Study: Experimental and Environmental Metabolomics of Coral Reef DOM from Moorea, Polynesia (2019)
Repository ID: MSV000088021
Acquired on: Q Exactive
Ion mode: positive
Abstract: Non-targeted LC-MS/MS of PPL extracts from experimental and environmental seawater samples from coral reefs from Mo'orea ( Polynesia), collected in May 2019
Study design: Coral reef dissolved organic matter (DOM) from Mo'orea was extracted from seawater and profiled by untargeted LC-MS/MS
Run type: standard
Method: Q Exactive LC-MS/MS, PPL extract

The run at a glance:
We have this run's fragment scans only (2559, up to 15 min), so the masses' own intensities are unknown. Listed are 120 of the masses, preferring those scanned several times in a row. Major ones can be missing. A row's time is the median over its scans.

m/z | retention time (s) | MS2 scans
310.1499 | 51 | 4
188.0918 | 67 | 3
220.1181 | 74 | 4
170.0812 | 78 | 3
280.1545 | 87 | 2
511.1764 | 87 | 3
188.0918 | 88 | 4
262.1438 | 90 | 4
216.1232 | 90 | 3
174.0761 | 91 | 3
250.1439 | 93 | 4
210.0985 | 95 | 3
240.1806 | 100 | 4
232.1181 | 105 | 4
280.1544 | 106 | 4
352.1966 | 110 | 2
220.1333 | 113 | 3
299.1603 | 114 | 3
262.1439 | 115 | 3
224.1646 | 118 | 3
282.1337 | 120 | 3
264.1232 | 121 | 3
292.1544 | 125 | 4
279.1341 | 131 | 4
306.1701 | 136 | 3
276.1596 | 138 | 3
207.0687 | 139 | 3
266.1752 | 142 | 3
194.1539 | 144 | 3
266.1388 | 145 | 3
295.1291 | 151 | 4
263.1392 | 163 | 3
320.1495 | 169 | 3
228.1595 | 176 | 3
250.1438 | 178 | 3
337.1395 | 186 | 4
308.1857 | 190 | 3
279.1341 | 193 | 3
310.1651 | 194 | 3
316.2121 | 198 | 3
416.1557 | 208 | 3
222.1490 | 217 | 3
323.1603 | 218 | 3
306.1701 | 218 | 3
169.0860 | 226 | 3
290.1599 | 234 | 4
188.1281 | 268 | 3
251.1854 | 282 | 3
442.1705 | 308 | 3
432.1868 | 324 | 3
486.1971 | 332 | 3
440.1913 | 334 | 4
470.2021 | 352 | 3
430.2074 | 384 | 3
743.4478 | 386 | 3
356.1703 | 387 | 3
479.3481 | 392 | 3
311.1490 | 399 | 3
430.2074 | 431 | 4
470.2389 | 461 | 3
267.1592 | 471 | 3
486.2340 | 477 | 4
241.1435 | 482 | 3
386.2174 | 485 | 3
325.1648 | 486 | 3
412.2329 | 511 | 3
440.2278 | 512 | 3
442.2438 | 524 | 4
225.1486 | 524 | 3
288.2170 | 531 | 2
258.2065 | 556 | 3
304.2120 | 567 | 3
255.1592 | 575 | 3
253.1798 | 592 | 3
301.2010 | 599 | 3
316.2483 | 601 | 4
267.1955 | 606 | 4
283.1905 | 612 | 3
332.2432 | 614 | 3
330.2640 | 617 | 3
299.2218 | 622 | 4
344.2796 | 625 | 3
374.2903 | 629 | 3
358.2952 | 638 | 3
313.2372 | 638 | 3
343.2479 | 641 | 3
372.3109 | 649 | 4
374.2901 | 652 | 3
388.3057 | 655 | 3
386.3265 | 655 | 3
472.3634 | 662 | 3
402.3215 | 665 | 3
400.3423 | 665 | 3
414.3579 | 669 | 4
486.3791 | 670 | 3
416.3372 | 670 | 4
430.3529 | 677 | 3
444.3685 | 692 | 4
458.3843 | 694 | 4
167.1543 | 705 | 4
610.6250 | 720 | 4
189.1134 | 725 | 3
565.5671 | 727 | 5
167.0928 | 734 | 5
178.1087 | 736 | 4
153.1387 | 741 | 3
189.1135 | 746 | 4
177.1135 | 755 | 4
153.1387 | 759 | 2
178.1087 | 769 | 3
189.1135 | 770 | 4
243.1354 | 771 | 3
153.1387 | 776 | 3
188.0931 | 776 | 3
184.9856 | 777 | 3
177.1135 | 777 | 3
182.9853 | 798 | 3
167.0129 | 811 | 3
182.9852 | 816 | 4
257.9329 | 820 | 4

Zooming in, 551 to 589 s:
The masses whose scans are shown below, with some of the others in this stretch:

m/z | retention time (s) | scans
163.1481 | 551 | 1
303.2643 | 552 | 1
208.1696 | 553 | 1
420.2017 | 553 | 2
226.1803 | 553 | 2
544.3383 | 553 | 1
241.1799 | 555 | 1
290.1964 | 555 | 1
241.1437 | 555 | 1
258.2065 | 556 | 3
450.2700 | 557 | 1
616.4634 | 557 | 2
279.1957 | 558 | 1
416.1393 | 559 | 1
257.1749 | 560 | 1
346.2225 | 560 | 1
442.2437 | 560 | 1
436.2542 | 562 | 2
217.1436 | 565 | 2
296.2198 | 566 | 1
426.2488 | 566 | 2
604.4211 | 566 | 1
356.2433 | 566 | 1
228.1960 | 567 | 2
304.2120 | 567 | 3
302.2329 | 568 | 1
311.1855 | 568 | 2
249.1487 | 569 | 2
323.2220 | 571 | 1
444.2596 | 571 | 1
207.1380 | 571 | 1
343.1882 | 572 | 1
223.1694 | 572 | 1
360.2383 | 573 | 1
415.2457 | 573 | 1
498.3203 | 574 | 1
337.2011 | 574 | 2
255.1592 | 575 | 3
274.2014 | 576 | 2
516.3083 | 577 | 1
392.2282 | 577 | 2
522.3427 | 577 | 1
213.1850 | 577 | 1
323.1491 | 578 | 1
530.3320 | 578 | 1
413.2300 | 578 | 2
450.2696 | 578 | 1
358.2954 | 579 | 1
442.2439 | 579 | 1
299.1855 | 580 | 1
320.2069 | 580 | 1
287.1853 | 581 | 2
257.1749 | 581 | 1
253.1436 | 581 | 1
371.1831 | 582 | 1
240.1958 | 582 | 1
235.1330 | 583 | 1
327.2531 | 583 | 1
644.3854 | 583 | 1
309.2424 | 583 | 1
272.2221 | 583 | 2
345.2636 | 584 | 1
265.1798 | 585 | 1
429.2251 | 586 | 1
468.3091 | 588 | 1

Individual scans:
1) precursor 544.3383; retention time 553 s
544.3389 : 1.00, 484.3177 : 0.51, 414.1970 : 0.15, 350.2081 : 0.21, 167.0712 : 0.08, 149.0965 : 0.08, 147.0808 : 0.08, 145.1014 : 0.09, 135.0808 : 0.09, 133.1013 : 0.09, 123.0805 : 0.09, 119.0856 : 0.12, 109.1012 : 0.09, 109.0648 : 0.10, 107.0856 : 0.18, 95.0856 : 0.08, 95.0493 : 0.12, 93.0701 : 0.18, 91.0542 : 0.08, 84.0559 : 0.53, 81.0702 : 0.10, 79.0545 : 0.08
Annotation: Ion formula probably C30H46N3O6+.
Annotated peaks: m/z 79.0545 C6H7+; m/z 81.0702 C6H9+; m/z 84.0559 C3H6N3+; m/z 91.0542 C7H7+; m/z 93.0701 C7H9+; m/z 95.0493 C6H7O+; m/z 95.0856 C7H11+; m/z 107.0856 C8H11+; m/z 109.0648 C7H9O+; m/z 109.1012 C8H13+; m/z 119.0856 C9H11+; m/z 123.0805 C8H11O+; m/z 133.1013 C10H13+; m/z 135.0808 C9H11O+; m/z 145.1014 C11H13+; m/z 147.0808 C10H11O+; m/z 149.0965 C10H13O+; m/z 167.0712 C9H11O3+; m/z 350.2081 C18H28N3O4+; m/z 484.3177 C28H42N3O4+ loss of C2H4O2; m/z 544.3389 C30H46N3O6+ (precursor)

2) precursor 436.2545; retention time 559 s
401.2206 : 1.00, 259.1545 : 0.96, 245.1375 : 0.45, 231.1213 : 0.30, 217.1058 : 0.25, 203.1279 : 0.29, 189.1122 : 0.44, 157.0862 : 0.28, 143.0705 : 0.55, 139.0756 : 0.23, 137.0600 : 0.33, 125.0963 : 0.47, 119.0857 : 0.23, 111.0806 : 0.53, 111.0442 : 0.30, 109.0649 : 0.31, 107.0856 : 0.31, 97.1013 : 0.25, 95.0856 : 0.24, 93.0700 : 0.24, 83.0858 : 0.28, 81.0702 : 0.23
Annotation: The ion is C20H38NO9+. Likely class: Glycerolipids.
Annotated peaks: m/z 81.0702 C6H9+; m/z 83.0858 C6H11+; m/z 93.0700 C7H9+; m/z 95.0856 C7H11+; m/z 97.1013 C7H13+; m/z 107.0856 C8H11+; m/z 109.0649 C7H9O+; m/z 111.0442 C6H7O2+; m/z 111.0806 C7H11O+; m/z 119.0857 C9H11+; m/z 125.0963 C8H13O+; m/z 137.0600 C8H9O2+; m/z 139.0756 C8H11O2+; m/z 143.0705 C7H11O3+; m/z 157.0862 C8H13O3+; m/z 189.1122 C9H17O4+; m/z 203.1279 C10H19O4+; m/z 245.1375 C12H21O5+; m/z 259.1545 C13H23O5+

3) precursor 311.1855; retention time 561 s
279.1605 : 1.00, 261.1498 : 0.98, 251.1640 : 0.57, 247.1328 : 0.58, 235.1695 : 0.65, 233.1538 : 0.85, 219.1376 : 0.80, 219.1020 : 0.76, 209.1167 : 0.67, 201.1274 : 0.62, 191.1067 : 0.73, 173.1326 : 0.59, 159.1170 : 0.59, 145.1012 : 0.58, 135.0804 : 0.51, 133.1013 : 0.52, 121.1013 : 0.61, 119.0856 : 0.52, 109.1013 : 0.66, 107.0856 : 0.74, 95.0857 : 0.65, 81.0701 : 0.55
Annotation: The ion is C17H27O5+.
Annotated peaks: m/z 81.0701 C6H9+; m/z 95.0857 C7H11+; m/z 107.0856 C8H11+; m/z 109.1013 C8H13+; m/z 119.0856 C9H11+; m/z 121.1013 C9H13+; m/z 133.1013 C10H13+; m/z 135.0804 C9H11O+; m/z 145.1012 C11H13+; m/z 159.1170 C12H15+; m/z 173.1326 C13H17+; m/z 191.1067 C12H15O2+; m/z 201.1274 C14H17O+; m/z 209.1167 C12H17O3+; m/z 219.1376 C14H19O2+ loss of C3H8O3; m/z 233.1538 C15H21O2+ loss of C2H6O3; m/z 235.1695 C15H23O2+ loss of C2H4O3; m/z 247.1328 C15H19O3+; m/z 251.1640 C15H23O3+ loss of C2H4O2

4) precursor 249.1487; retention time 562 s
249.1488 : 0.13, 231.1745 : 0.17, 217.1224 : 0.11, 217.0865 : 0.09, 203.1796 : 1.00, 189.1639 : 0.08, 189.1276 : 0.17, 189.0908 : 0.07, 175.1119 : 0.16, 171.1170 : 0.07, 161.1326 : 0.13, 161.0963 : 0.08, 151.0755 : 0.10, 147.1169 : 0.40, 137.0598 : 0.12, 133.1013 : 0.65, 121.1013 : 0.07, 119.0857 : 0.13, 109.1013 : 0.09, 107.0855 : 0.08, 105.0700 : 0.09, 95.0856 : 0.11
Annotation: The ion is C15H21O3+.
Annotated peaks: m/z 95.0856 C7H11+; m/z 105.0700 C8H9+; m/z 107.0855 C8H11+; m/z 109.1013 C8H13+; m/z 119.0857 C9H11+; m/z 121.1013 C9H13+; m/z 133.1013 C10H13+; m/z 137.0598 C8H9O2+; m/z 147.1169 C11H15+; m/z 151.0755 C9H11O2+ loss of C6H10O; m/z 161.0963 C11H13O+ loss of C4H8O2; m/z 161.1326 C12H17+ loss of C3H4O3; m/z 171.1170 C13H15+ loss of C2H6O3; m/z 175.1119 C12H15O+ loss of C3H6O2; m/z 189.0908 C12H13O2+ loss of C3H8O; m/z 189.1276 C13H17O+ loss of C2H4O2; m/z 217.1224 C14H17O2+ loss of CH4O; m/z 249.1488 C15H21O3+ (precursor)

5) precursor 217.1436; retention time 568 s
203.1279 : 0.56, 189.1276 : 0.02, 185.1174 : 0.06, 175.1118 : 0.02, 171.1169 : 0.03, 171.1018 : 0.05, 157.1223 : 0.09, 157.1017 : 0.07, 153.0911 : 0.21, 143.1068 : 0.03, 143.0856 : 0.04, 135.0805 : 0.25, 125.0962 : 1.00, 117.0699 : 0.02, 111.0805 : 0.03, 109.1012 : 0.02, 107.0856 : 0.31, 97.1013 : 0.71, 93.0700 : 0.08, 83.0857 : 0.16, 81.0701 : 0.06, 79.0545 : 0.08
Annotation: [M+H]+ of C11H20O4, probably Dimethyl azelate, COC(=O)CCCCCCCC(=O)OC.
Annotated peaks: m/z 79.0545 C6H7+; m/z 81.0701 C6H9+; m/z 83.0857 C6H11+; m/z 93.0700 C7H9+; m/z 97.1013 C7H13+; m/z 107.0856 C8H11+; m/z 125.0962 C8H13O+ loss of C3H8O3; m/z 135.0805 C9H11O+; m/z 153.0911 C9H13O2+; m/z 157.1223 C9H17O2+ from *CCCCCCCC(=O)OC; m/z 171.1018 C9H15O3+ loss of C2H6O; m/z 185.1174 C10H17O3+ loss of CH4O; m/z 203.1279 C10H19O4+ loss of CH2
Possible structures for C11H20O4 [M+H]+ (probability): Dimethyl azelate, COC(=O)CCCCCCCC(=O)OC, p=0.71; 10-Methoxy-10-oxodecanoic acid, COC(=O)CCCCCCCCC(=O)O, p=0.04; not listed, p=0.25

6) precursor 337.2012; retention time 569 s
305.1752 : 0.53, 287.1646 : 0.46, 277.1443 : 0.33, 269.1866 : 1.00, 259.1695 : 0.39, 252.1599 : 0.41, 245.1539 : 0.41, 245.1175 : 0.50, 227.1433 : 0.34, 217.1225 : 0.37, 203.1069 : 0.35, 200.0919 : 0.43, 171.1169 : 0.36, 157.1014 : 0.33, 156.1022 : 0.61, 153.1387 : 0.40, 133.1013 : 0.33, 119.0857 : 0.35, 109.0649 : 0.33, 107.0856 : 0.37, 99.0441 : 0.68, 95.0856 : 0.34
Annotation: Mass differences fit CH4O to 305.1752. Low-mass fragments fit 171.1169 C13H15+, 157.1014 C12H13+, 156.1022 C8H14NO2+, 153.1387 C9H17N2+, 133.1013 C10H13+, 119.0857 C9H11+, 109.0649 C7H9O+, 107.0856 C8H11+, 99.0441 C5H7O2+, 95.0856 C7H11+.

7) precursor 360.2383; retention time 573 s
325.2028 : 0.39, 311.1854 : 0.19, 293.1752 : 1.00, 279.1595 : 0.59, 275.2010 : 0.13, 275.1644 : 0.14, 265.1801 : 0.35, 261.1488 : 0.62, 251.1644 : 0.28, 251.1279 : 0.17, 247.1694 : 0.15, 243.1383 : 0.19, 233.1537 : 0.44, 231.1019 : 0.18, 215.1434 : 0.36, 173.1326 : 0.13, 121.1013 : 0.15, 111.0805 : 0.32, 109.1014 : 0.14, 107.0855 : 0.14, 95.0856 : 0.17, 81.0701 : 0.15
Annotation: Ion C18H34NO6+, likely [M+NH4]+ of C18H30O6; structure open. A better scan would help confirm this.
Annotated peaks: m/z 81.0701 C6H9+; m/z 95.0856 C7H11+; m/z 107.0855 C8H11+; m/z 109.1014 C8H13+; m/z 111.0805 C7H11O+; m/z 121.1013 C9H13+; m/z 173.1326 C13H17+; m/z 215.1434 C15H19O+; m/z 233.1537 C15H21O2+; m/z 243.1383 C16H19O2+; m/z 247.1694 C16H23O2+; m/z 251.1644 C15H23O3+; m/z 261.1488 C16H21O3+; m/z 265.1801 C16H25O3+; m/z 275.1644 C17H23O3+; m/z 279.1595 C16H23O4+; m/z 293.1752 C17H25O4+; m/z 311.1854 C17H27O5+

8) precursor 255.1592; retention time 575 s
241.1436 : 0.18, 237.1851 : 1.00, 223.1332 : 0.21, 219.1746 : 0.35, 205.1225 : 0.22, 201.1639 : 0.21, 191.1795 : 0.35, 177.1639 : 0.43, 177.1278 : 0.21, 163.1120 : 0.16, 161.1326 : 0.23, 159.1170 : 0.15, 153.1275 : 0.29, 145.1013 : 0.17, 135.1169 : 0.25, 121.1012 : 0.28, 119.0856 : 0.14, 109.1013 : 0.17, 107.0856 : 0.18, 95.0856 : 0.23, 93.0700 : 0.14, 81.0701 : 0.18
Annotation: The ion is C14H23O4+.
Annotated peaks: m/z 81.0701 C6H9+; m/z 93.0700 C7H9+; m/z 95.0856 C7H11+; m/z 107.0856 C8H11+; m/z 109.1013 C8H13+; m/z 119.0856 C9H11+; m/z 121.1012 C9H13+; m/z 135.1169 C10H15+; m/z 145.1013 C11H13+; m/z 153.1275 C10H17O+; m/z 159.1170 C12H15+; m/z 161.1326 C12H17+ loss of C2H6O4; m/z 163.1120 C11H15O+ loss of C3H8O3; m/z 177.1278 C12H17O+ loss of C2H6O3; m/z 177.1639 C13H21+ loss of CH2O4; m/z 205.1225 C13H17O2+; m/z 223.1332 C13H19O3+ loss of CH4O; m/z 241.1436 C13H21O4+ loss of CH2

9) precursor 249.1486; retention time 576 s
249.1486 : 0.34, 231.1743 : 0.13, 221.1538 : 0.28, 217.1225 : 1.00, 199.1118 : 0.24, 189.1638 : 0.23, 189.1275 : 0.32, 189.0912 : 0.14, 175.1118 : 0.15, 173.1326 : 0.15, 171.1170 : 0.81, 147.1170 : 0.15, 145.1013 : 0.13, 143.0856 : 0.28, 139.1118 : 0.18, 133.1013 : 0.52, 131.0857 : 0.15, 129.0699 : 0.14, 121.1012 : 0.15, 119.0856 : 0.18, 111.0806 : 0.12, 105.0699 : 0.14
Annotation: The ion is C15H21O3+.
Annotated peaks: m/z 105.0699 C8H9+; m/z 111.0806 C7H11O+; m/z 119.0856 C9H11+; m/z 121.1012 C9H13+; m/z 129.0699 C10H9+; m/z 131.0857 C10H11+; m/z 133.1013 C10H13+; m/z 139.1118 C9H15O+; m/z 143.0856 C11H11+; m/z 145.1013 C11H13+; m/z 147.1170 C11H15+; m/z 171.1170 C13H15+ loss of C2H6O3; m/z 173.1326 C13H17+ loss of C2H4O3; m/z 175.1118 C12H15O+ loss of C3H6O2; m/z 189.0912 C12H13O2+ loss of C3H8O; m/z 189.1275 C13H17O+ loss of C2H4O2; m/z 199.1118 C14H15O+; m/z 217.1225 C14H17O2+ loss of CH4O; m/z 221.1538 C14H21O2+ loss of CO; m/z 249.1486 C15H21O3+ (precursor)

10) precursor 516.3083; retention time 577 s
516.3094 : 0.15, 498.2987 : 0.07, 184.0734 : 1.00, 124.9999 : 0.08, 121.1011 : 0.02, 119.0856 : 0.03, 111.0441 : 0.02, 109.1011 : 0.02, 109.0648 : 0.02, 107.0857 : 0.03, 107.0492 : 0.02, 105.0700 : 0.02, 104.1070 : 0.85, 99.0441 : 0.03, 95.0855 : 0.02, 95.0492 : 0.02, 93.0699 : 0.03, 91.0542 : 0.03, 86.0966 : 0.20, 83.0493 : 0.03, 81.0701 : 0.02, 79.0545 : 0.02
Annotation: [M+H]+ of LPC 18:4, C26H46NO7P (rule-based lipid annotation).
Annotated peaks: m/z 86.0966 C5H12N+; m/z 104.1070 C5H14NO+; m/z 124.9999 C2H6O4P+; m/z 184.0734 C5H15NO4P+; m/z 498.2987 C26H45NO6P+ loss of H2O; m/z 516.3094 C26H47NO7P+ (precursor)

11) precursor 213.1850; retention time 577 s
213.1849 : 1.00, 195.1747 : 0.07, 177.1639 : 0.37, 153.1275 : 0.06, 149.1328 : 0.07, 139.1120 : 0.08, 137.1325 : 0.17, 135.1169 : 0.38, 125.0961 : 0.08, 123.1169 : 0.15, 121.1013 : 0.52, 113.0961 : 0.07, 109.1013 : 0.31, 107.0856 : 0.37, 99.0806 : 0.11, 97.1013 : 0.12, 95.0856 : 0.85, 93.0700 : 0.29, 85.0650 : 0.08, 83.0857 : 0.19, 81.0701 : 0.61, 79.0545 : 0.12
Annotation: Ion C13H25O2+, likely [M+H]+ of C13H24O2; structure open.
Annotated peaks: m/z 79.0545 C6H7+; m/z 81.0701 C6H9+; m/z 83.0857 C6H11+; m/z 85.0650 C5H9O+; m/z 93.0700 C7H9+; m/z 95.0856 C7H11+; m/z 97.1013 C7H13+; m/z 99.0806 C6H11O+; m/z 107.0856 C8H11+; m/z 109.1013 C8H13+; m/z 113.0961 C7H13O+; m/z 123.1169 C9H15+ loss of C4H10O2; m/z 125.0961 C8H13O+ loss of C5H12O; m/z 135.1169 C10H15+; m/z 137.1325 C10H17+ loss of C3H8O2; m/z 139.1120 C9H15O+ loss of C4H10O; m/z 149.1328 C11H17+; m/z 153.1275 C10H17O+ loss of C3H8O; m/z 177.1639 C13H21+ loss of 2 H2O; m/z 195.1747 C13H23O+ loss of H2O; m/z 213.1849 C13H25O2+ (precursor)

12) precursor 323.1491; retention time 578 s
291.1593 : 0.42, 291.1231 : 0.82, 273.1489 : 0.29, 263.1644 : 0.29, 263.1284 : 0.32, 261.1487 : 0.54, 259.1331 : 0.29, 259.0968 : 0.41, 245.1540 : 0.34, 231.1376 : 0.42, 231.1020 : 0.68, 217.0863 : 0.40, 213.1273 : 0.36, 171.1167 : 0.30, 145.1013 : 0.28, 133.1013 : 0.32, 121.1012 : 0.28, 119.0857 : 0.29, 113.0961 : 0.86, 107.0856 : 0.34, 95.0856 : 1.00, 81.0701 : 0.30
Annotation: The ion is C17H23O6+.
Annotated peaks: m/z 81.0701 C6H9+; m/z 95.0856 C7H11+; m/z 107.0856 C8H11+; m/z 113.0961 C7H13O+; m/z 119.0857 C9H11+; m/z 121.1012 C9H13+; m/z 133.1013 C10H13+; m/z 145.1013 C11H13+; m/z 171.1167 C13H15+; m/z 213.1273 C15H17O+; m/z 217.0863 C13H13O3+; m/z 231.1020 C14H15O3+ loss of C3H8O3; m/z 231.1376 C15H19O2+ loss of C2H4O4; m/z 245.1540 C16H21O2+ loss of CH2O4; m/z 259.0968 C15H15O4+; m/z 259.1331 C16H19O3+ loss of CH2O2 + H2O; m/z 261.1487 C16H21O3+ loss of CH2O3; m/z 263.1284 C15H19O4+ loss of C2H4O2; m/z 291.1231 C16H19O5+ loss of CH4O

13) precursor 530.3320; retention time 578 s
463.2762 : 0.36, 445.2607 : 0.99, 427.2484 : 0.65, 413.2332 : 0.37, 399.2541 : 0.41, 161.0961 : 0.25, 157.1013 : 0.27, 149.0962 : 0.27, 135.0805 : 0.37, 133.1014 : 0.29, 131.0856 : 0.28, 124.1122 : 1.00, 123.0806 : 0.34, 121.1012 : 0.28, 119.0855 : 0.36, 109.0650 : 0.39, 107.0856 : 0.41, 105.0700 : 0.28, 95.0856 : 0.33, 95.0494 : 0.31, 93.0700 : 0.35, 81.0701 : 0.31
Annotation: The ion is C27H48NO9+.
Annotated peaks: m/z 81.0701 C6H9+; m/z 93.0700 C7H9+; m/z 95.0494 C6H7O+; m/z 95.0856 C7H11+; m/z 105.0700 C8H9+; m/z 107.0856 C8H11+; m/z 109.0650 C7H9O+; m/z 119.0855 C9H11+; m/z 121.1012 C9H13+; m/z 123.0806 C8H11O+; m/z 131.0856 C10H11+; m/z 133.1014 C10H13+; m/z 135.0805 C9H11O+; m/z 149.0962 C10H13O+; m/z 157.1013 C12H13+; m/z 161.0961 C11H13O+; m/z 399.2541 C25H35O4+; m/z 413.2332 C25H33O5+; m/z 427.2484 C26H35O5+

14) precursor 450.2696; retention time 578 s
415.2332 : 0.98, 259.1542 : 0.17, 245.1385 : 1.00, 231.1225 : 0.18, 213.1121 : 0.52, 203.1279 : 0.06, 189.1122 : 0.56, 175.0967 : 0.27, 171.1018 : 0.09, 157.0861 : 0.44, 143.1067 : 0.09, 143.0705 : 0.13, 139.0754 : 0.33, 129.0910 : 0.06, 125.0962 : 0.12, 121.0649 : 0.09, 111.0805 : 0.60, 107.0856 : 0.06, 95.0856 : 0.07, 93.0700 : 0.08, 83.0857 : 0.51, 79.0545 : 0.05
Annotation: Ion C21H40NO9+, likely [M+NH4]+ of C21H36O9; structure open.
Annotated peaks: m/z 79.0545 C6H7+; m/z 83.0857 C6H11+; m/z 93.0700 C7H9+; m/z 95.0856 C7H11+; m/z 107.0856 C8H11+; m/z 111.0805 C7H11O+; m/z 121.0649 C8H9O+; m/z 125.0962 C8H13O+; m/z 129.0910 C7H13O2+; m/z 139.0754 C8H11O2+; m/z 143.0705 C7H11O3+; m/z 143.1067 C8H15O2+; m/z 157.0861 C8H13O3+; m/z 171.1018 C9H15O3+; m/z 175.0967 C8H15O4+; m/z 189.1122 C9H17O4+; m/z 203.1279 C10H19O4+; m/z 213.1121 C11H17O4+; m/z 231.1225 C11H19O5+; m/z 245.1385 C12H21O5+; m/z 259.1542 C13H23O5+; m/z 415.2332 C21H35O8+ loss of H2O + NH3

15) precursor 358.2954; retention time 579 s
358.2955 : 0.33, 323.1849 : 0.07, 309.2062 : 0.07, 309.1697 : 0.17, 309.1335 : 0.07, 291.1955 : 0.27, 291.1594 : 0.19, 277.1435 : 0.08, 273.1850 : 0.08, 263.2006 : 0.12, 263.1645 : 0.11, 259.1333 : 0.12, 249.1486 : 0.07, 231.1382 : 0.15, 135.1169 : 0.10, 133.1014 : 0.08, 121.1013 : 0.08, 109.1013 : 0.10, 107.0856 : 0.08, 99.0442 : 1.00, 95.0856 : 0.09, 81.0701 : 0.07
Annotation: The ion is C20H40NO4+.
Annotated peaks: m/z 81.0701 C6H9+; m/z 95.0856 C7H11+; m/z 99.0442 C5H7O2+; m/z 107.0856 C8H11+; m/z 109.1013 C8H13+; m/z 121.1013 C9H13+; m/z 133.1014 C10H13+; m/z 135.1169 C10H15+; m/z 263.2006 C17H27O2+; m/z 358.2955 C20H40NO4+ (precursor)

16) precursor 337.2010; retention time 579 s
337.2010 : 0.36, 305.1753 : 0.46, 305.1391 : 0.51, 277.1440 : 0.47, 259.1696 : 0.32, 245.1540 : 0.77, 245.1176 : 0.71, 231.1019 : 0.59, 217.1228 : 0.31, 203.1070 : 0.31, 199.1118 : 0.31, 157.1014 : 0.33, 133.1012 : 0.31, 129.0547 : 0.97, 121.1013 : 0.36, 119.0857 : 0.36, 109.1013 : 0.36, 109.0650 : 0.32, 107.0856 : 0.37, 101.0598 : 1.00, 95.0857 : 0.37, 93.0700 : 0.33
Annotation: The ion is C19H29O5+.
Annotated peaks: m/z 93.0700 C7H9+; m/z 95.0857 C7H11+; m/z 101.0598 C5H9O2+; m/z 107.0856 C8H11+; m/z 109.0650 C7H9O+; m/z 109.1013 C8H13+; m/z 119.0857 C9H11+; m/z 121.1013 C9H13+; m/z 129.0547 C6H9O3+; m/z 133.1012 C10H13+; m/z 157.1014 C12H13+; m/z 203.1070 C13H15O2+; m/z 217.1228 C14H17O2+; m/z 245.1540 C16H21O2+ loss of C3H8O3; m/z 259.1696 C17H23O2+ loss of C2H6O3; m/z 277.1440 C16H21O4+ loss of C3H8O; m/z 305.1753 C18H25O4+ loss of CH4O; m/z 337.2010 C19H29O5+ (precursor)

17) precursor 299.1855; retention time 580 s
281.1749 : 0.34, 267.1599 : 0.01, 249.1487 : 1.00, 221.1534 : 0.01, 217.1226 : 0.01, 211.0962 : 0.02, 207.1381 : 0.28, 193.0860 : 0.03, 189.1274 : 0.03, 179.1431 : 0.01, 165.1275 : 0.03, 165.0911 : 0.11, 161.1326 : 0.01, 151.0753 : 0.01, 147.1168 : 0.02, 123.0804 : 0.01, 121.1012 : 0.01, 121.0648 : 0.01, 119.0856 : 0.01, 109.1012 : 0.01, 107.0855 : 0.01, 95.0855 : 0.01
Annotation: The ion is C16H27O5+.
Annotated peaks: m/z 165.0911 C10H13O2+; m/z 207.1381 C13H19O2+ loss of C3H8O3; m/z 249.1487 C15H21O3+; m/z 281.1749 C16H25O4+ loss of H2O

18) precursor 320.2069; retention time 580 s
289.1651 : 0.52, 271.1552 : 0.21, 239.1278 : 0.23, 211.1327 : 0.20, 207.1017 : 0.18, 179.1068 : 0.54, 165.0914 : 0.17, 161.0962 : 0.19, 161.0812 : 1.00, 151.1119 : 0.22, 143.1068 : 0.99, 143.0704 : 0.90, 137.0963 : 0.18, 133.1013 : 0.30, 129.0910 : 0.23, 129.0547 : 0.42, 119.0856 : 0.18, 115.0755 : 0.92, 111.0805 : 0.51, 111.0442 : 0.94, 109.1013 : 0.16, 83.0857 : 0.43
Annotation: Ion C15H30NO6+, likely [M+NH4]+ of C15H26O6; structure open.
Annotated peaks: m/z 83.0857 C6H11+; m/z 109.1013 C8H13+; m/z 111.0442 C6H7O2+; m/z 111.0805 C7H11O+; m/z 115.0755 C6H11O2+; m/z 119.0856 C9H11+; m/z 129.0547 C6H9O3+; m/z 129.0910 C7H13O2+; m/z 133.1013 C10H13+; m/z 137.0963 C9H13O+; m/z 143.0704 C7H11O3+; m/z 143.1068 C8H15O2+; m/z 151.1119 C10H15O+; m/z 161.0812 C7H13O4+; m/z 161.0962 C11H13O+; m/z 165.0914 C10H13O2+; m/z 207.1017 C12H15O3+; m/z 211.1327 C12H19O3+; m/z 239.1278 C13H19O4+; m/z 289.1651 C14H25O6+ loss of CH5N

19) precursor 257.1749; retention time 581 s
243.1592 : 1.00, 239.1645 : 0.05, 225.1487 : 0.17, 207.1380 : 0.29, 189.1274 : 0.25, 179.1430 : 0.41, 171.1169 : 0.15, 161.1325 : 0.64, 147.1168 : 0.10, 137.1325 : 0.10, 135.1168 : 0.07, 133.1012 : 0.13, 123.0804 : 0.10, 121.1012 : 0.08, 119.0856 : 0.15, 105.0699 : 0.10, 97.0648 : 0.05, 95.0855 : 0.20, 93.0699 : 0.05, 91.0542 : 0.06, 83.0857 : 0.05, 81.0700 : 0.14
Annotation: The ion is C14H25O4+.
Annotated peaks: m/z 81.0700 C6H9+; m/z 83.0857 C6H11+; m/z 91.0542 C7H7+; m/z 93.0699 C7H9+; m/z 95.0855 C7H11+; m/z 97.0648 C6H9O+; m/z 105.0699 C8H9+; m/z 119.0856 C9H11+; m/z 121.1012 C9H13+; m/z 123.0804 C8H11O+; m/z 133.1012 C10H13+; m/z 135.1168 C10H15+; m/z 137.1325 C10H17+; m/z 147.1168 C11H15+; m/z 161.1325 C12H17+; m/z 171.1169 C13H15+; m/z 179.1430 C12H19O+ loss of C2H6O3; m/z 189.1274 C13H17O+; m/z 207.1380 C13H19O2+; m/z 225.1487 C13H21O3+ loss of CH4O; m/z 239.1645 C14H23O3+ loss of H2O; m/z 243.1592 C13H23O4+ loss of CH2

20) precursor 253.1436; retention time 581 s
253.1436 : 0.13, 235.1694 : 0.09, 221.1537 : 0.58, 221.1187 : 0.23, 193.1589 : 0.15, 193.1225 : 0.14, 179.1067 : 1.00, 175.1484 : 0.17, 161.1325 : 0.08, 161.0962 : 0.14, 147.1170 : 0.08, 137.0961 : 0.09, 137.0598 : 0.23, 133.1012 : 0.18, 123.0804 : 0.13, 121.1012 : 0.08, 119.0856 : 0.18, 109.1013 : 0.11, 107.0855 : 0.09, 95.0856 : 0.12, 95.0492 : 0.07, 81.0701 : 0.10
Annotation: Ion C14H21O4+, likely [M+H]+ of C14H20O4; structure open.
Annotated peaks: m/z 81.0701 C6H9+; m/z 95.0492 C6H7O+; m/z 95.0856 C7H11+; m/z 107.0855 C8H11+; m/z 109.1013 C8H13+; m/z 119.0856 C9H11+; m/z 121.1012 C9H13+; m/z 123.0804 C8H11O+; m/z 133.1012 C10H13+; m/z 137.0598 C8H9O2+; m/z 137.0961 C9H13O+; m/z 147.1170 C11H15+; m/z 161.0962 C11H13O+ loss of C3H8O3; m/z 161.1325 C12H17+ loss of C2H4O4; m/z 175.1484 C13H19+ loss of CH2O4; m/z 179.1067 C11H15O2+ loss of C3H6O2; m/z 193.1225 C12H17O2+ loss of C2H4O2; m/z 253.1436 C14H21O4+ (precursor)

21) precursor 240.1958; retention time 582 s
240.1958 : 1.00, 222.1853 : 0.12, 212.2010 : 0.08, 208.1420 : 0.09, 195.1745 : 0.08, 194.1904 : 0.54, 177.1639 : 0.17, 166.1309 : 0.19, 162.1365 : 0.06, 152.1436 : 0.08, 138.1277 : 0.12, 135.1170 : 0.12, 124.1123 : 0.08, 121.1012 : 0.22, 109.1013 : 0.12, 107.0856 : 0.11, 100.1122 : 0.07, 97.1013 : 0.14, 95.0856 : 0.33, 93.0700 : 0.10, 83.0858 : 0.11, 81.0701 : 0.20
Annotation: The ion is C14H26NO2+.
Annotated peaks: m/z 81.0701 C6H9+; m/z 83.0858 C6H11+; m/z 93.0700 C7H9+; m/z 95.0856 C7H11+; m/z 97.1013 C7H13+; m/z 100.1122 C6H14N+; m/z 107.0856 C8H11+; m/z 109.1013 C8H13+; m/z 121.1012 C9H13+; m/z 124.1123 C8H14N+; m/z 135.1170 C10H15+; m/z 138.1277 C9H16N+; m/z 152.1436 C10H18N+ loss of C4H8O2; m/z 177.1639 C13H21+ loss of CH5NO2; m/z 194.1904 C13H24N+ loss of CH2O2; m/z 195.1745 C13H23O+ loss of CH3NO; m/z 212.2010 C13H26NO+ loss of CO; m/z 222.1853 C14H24NO+ loss of H2O; m/z 240.1958 C14H26NO2+ (precursor)

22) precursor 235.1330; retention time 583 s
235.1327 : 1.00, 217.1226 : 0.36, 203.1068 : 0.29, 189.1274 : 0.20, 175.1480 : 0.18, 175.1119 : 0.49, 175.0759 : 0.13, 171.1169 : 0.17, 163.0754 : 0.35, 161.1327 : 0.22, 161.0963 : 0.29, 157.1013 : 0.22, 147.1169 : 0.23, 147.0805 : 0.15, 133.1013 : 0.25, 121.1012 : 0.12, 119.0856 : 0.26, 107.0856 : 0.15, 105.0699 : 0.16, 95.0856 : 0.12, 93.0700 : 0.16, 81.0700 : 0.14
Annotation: The ion is C14H19O3+.
Annotated peaks: m/z 81.0700 C6H9+; m/z 93.0700 C7H9+; m/z 95.0856 C7H11+; m/z 105.0699 C8H9+; m/z 107.0856 C8H11+; m/z 119.0856 C9H11+; m/z 121.1012 C9H13+; m/z 133.1013 C10H13+; m/z 147.0805 C10H11O+ loss of C4H8O2; m/z 147.1169 C11H15+ loss of C3H4O3; m/z 157.1013 C12H13+ loss of C2H6O3; m/z 161.0963 C11H13O+ loss of C3H6O2; m/z 161.1327 C12H17+ loss of C2H2O3; m/z 163.0754 C10H11O2+ loss of C4H8O; m/z 171.1169 C13H15+ loss of CH2O2 + H2O; m/z 175.0759 C11H11O2+ loss of C3H8O; m/z 175.1119 C12H15O+ loss of C2H4O2; m/z 189.1274 C13H17O+ loss of CH2O2; m/z 203.1068 C13H15O2+ loss of CH4O; m/z 217.1226 C14H17O2+ loss of H2O; m/z 235.1327 C14H19O3+ (precursor)

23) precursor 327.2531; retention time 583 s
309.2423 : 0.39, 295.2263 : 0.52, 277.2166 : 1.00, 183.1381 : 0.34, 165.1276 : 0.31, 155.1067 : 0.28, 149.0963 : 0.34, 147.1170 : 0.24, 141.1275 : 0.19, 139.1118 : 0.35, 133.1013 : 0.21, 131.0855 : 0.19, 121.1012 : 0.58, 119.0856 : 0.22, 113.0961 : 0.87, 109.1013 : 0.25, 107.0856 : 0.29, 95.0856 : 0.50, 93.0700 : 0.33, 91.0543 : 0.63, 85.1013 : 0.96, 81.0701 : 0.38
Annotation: Ion C19H35O4+, likely [M+H]+ of C19H34O4; structure open.
Annotated peaks: m/z 81.0701 C6H9+; m/z 85.1013 C6H13+; m/z 91.0543 C7H7+; m/z 93.0700 C7H9+; m/z 95.0856 C7H11+; m/z 107.0856 C8H11+; m/z 109.1013 C8H13+; m/z 113.0961 C7H13O+; m/z 119.0856 C9H11+; m/z 121.1012 C9H13+; m/z 131.0855 C10H11+; m/z 133.1013 C10H13+; m/z 139.1118 C9H15O+; m/z 141.1275 C9H17O+; m/z 147.1170 C11H15+; m/z 149.0963 C10H13O+; m/z 155.1067 C9H15O2+; m/z 165.1276 C11H17O+; m/z 183.1381 C11H19O2+; m/z 277.2166 C18H29O2+; m/z 295.2263 C18H31O3+ loss of CH4O; m/z 309.2423 C19H33O3+ loss of H2O

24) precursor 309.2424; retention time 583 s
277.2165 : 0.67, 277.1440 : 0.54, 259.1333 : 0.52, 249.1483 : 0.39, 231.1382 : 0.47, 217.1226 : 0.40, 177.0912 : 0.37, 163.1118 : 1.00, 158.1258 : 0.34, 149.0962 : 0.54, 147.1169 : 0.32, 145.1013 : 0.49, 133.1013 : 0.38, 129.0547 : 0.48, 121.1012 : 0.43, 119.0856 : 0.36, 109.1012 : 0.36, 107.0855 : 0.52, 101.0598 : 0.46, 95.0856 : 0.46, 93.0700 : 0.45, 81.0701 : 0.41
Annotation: Comes out with scan 23, and the two masses fit one molecule, C19H34O4, as [M+H]+ there and [M+H-H2O]+ here. So this ion is probably C19H33O3+.
Annotated peaks: m/z 81.0701 C6H9+; m/z 93.0700 C7H9+; m/z 95.0856 C7H11+; m/z 101.0598 C5H9O2+; m/z 107.0855 C8H11+; m/z 109.1012 C8H13+; m/z 119.0856 C9H11+; m/z 121.1012 C9H13+; m/z 129.0547 C6H9O3+; m/z 133.1013 C10H13+; m/z 145.1013 C11H13+; m/z 147.1169 C11H15+; m/z 149.0962 C10H13O+; m/z 163.1118 C11H15O+; m/z 277.2165 C18H29O2+ loss of CH4O

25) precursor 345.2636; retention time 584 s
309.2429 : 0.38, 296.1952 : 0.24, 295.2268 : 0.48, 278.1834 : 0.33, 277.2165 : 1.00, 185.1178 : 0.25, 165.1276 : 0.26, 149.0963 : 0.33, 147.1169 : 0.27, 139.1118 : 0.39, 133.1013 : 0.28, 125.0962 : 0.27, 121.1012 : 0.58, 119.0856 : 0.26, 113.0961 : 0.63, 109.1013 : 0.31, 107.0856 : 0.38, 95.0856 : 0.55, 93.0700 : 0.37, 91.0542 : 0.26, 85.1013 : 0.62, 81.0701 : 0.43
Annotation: A weak lead: FA 18:1;O3 methyl ester, C19H36O5, [M+H]+.
Annotated peaks: m/z 81.0701 C6H9+; m/z 85.1013 C6H13+; m/z 91.0542 C7H7+; m/z 93.0700 C7H9+; m/z 95.0856 C7H11+; m/z 107.0856 C8H11+; m/z 109.1013 C8H13+; m/z 113.0961 C7H13O+; m/z 119.0856 C9H11+; m/z 121.1012 C9H13+; m/z 125.0962 C8H13O+; m/z 133.1013 C10H13+; m/z 139.1118 C9H15O+; m/z 147.1169 C11H15+; m/z 149.0963 C10H13O+; m/z 165.1276 C11H17O+; m/z 185.1178 C10H17O3+; m/z 277.2165 C18H29O2+; m/z 295.2268 C18H31O3+; m/z 309.2429 C19H33O3+ loss of 2 H2O

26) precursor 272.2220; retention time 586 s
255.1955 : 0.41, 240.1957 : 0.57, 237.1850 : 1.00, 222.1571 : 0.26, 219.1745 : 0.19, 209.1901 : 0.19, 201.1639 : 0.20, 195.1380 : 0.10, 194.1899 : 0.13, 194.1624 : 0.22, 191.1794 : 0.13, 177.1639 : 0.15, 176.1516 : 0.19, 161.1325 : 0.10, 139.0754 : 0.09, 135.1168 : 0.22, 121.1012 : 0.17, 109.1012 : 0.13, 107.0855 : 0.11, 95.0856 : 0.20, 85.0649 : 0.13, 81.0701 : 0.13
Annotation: The ion is C15H30NO3+.
Annotated peaks: m/z 81.0701 C6H9+; m/z 85.0649 C5H9O+; m/z 95.0856 C7H11+; m/z 107.0855 C8H11+; m/z 109.1012 C8H13+; m/z 121.1012 C9H13+; m/z 135.1168 C10H15+; m/z 139.0754 C8H11O2+; m/z 161.1325 C12H17+; m/z 177.1639 C13H21+; m/z 191.1794 C14H23+; m/z 194.1899 C13H24N+ loss of C2H6O3; m/z 195.1380 C12H19O2+; m/z 201.1639 C15H21+; m/z 209.1901 C14H25O+ loss of CH5NO2; m/z 219.1745 C15H23O+ loss of 2 H2O + NH3; m/z 237.1850 C15H25O2+ loss of H2O + NH3; m/z 240.1957 C14H26NO2+ loss of CH4O; m/z 255.1955 C15H27O3+ loss of NH3

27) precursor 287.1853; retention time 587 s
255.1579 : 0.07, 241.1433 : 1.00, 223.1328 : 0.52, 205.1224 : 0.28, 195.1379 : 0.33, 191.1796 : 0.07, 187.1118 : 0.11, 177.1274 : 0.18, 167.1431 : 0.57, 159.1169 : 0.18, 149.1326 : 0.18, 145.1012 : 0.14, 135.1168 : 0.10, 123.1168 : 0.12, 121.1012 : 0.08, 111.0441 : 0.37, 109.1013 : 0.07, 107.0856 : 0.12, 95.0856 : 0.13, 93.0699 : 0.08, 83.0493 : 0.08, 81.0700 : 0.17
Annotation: Ion C15H27O5+, likely [M+H]+ of C15H26O5; structure open.
Annotated peaks: m/z 81.0700 C6H9+; m/z 83.0493 C5H7O+; m/z 93.0699 C7H9+; m/z 95.0856 C7H11+; m/z 107.0856 C8H11+; m/z 109.1013 C8H13+; m/z 111.0441 C6H7O2+; m/z 121.1012 C9H13+; m/z 123.1168 C9H15+; m/z 135.1168 C10H15+; m/z 145.1012 C11H13+; m/z 149.1326 C11H17+; m/z 159.1169 C12H15+; m/z 167.1431 C11H19O+; m/z 177.1274 C12H17O+; m/z 187.1118 C13H15O+; m/z 191.1796 C14H23+ loss of CH4O5; m/z 195.1379 C12H19O2+ loss of C3H8O3; m/z 205.1224 C13H17O2+; m/z 223.1328 C13H19O3+; m/z 241.1433 C13H21O4+ loss of C2H6O

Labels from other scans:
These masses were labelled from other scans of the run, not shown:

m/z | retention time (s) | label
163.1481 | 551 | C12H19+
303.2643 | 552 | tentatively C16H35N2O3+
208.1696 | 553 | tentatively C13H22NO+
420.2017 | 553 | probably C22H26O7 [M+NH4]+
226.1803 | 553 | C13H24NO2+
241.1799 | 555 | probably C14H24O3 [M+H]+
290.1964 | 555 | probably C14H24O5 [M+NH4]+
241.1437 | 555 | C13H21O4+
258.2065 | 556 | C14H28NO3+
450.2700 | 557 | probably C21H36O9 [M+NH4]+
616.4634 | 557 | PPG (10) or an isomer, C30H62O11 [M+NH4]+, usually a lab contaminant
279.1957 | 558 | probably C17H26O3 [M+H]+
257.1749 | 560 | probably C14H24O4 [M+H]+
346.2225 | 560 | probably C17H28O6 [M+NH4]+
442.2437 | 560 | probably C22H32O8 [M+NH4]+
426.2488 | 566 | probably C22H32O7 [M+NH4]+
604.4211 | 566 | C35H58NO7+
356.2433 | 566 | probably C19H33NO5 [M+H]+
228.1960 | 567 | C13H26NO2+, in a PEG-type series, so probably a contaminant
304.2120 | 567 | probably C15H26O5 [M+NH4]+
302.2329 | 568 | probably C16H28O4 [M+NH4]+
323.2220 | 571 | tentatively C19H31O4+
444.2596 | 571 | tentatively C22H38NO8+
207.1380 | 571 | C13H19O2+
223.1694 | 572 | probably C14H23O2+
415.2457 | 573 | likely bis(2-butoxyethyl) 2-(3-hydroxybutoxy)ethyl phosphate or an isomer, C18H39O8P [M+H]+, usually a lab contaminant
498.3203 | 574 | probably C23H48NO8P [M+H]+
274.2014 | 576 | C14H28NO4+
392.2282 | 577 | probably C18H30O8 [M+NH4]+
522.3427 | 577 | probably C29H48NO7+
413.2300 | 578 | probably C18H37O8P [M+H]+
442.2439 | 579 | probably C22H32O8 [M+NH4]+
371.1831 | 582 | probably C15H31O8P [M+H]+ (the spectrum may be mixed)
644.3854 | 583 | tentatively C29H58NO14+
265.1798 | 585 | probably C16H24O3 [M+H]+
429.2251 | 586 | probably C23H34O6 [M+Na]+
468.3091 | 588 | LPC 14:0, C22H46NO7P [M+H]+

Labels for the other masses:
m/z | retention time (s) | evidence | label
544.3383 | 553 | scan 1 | tentatively C30H46N3O6+
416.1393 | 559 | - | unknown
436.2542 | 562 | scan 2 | C20H38NO9+
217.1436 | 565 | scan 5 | likely Dimethyl azelate, C11H20O4 [M+H]+
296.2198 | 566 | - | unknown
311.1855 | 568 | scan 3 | C17H27O5+
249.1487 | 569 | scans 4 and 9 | C15H21O3+
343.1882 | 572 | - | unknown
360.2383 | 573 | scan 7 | probably C18H30O6 [M+NH4]+
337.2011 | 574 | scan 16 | C19H29O5+
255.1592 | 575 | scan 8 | C14H23O4+
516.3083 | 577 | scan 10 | LPC 18:4, C26H46NO7P [M+H]+
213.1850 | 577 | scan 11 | probably C13H24O2 [M+H]+
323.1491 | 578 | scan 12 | C17H23O6+
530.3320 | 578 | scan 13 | C27H48NO9+
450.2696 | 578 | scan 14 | probably C21H36O9 [M+NH4]+
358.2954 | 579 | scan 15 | C20H40NO4+
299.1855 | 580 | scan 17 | C16H27O5+
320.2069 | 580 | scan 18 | probably C15H26O6 [M+NH4]+
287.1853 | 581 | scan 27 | probably C15H26O5 [M+H]+
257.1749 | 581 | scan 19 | C14H25O4+
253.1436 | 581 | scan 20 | probably C14H20O4 [M+H]+
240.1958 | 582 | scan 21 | C14H26NO2+
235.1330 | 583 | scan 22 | C14H19O3+
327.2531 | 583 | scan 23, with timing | probably [M+H-H2O]+ of the molecule that gives 345.2636 (tentatively FA 18:1;O3 methyl ester)
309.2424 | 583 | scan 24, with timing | probably [M+H-2H2O]+ of the molecule that gives 345.2636 (tentatively FA 18:1;O3 methyl ester)
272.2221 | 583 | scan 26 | C15H30NO3+, in a PEG-type series, so probably a contaminant
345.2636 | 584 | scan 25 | tentatively FA 18:1;O3 methyl ester, C19H36O5 [M+H]+

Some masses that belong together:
- At 584 s, 3 masses probably come from one molecule, tentatively FA 18:1;O3 methyl ester (C19H36O5): 345.2636 [M+H]+, 327.2531 [M+H-H2O]+ and 309.2424 [M+H-2H2O]+.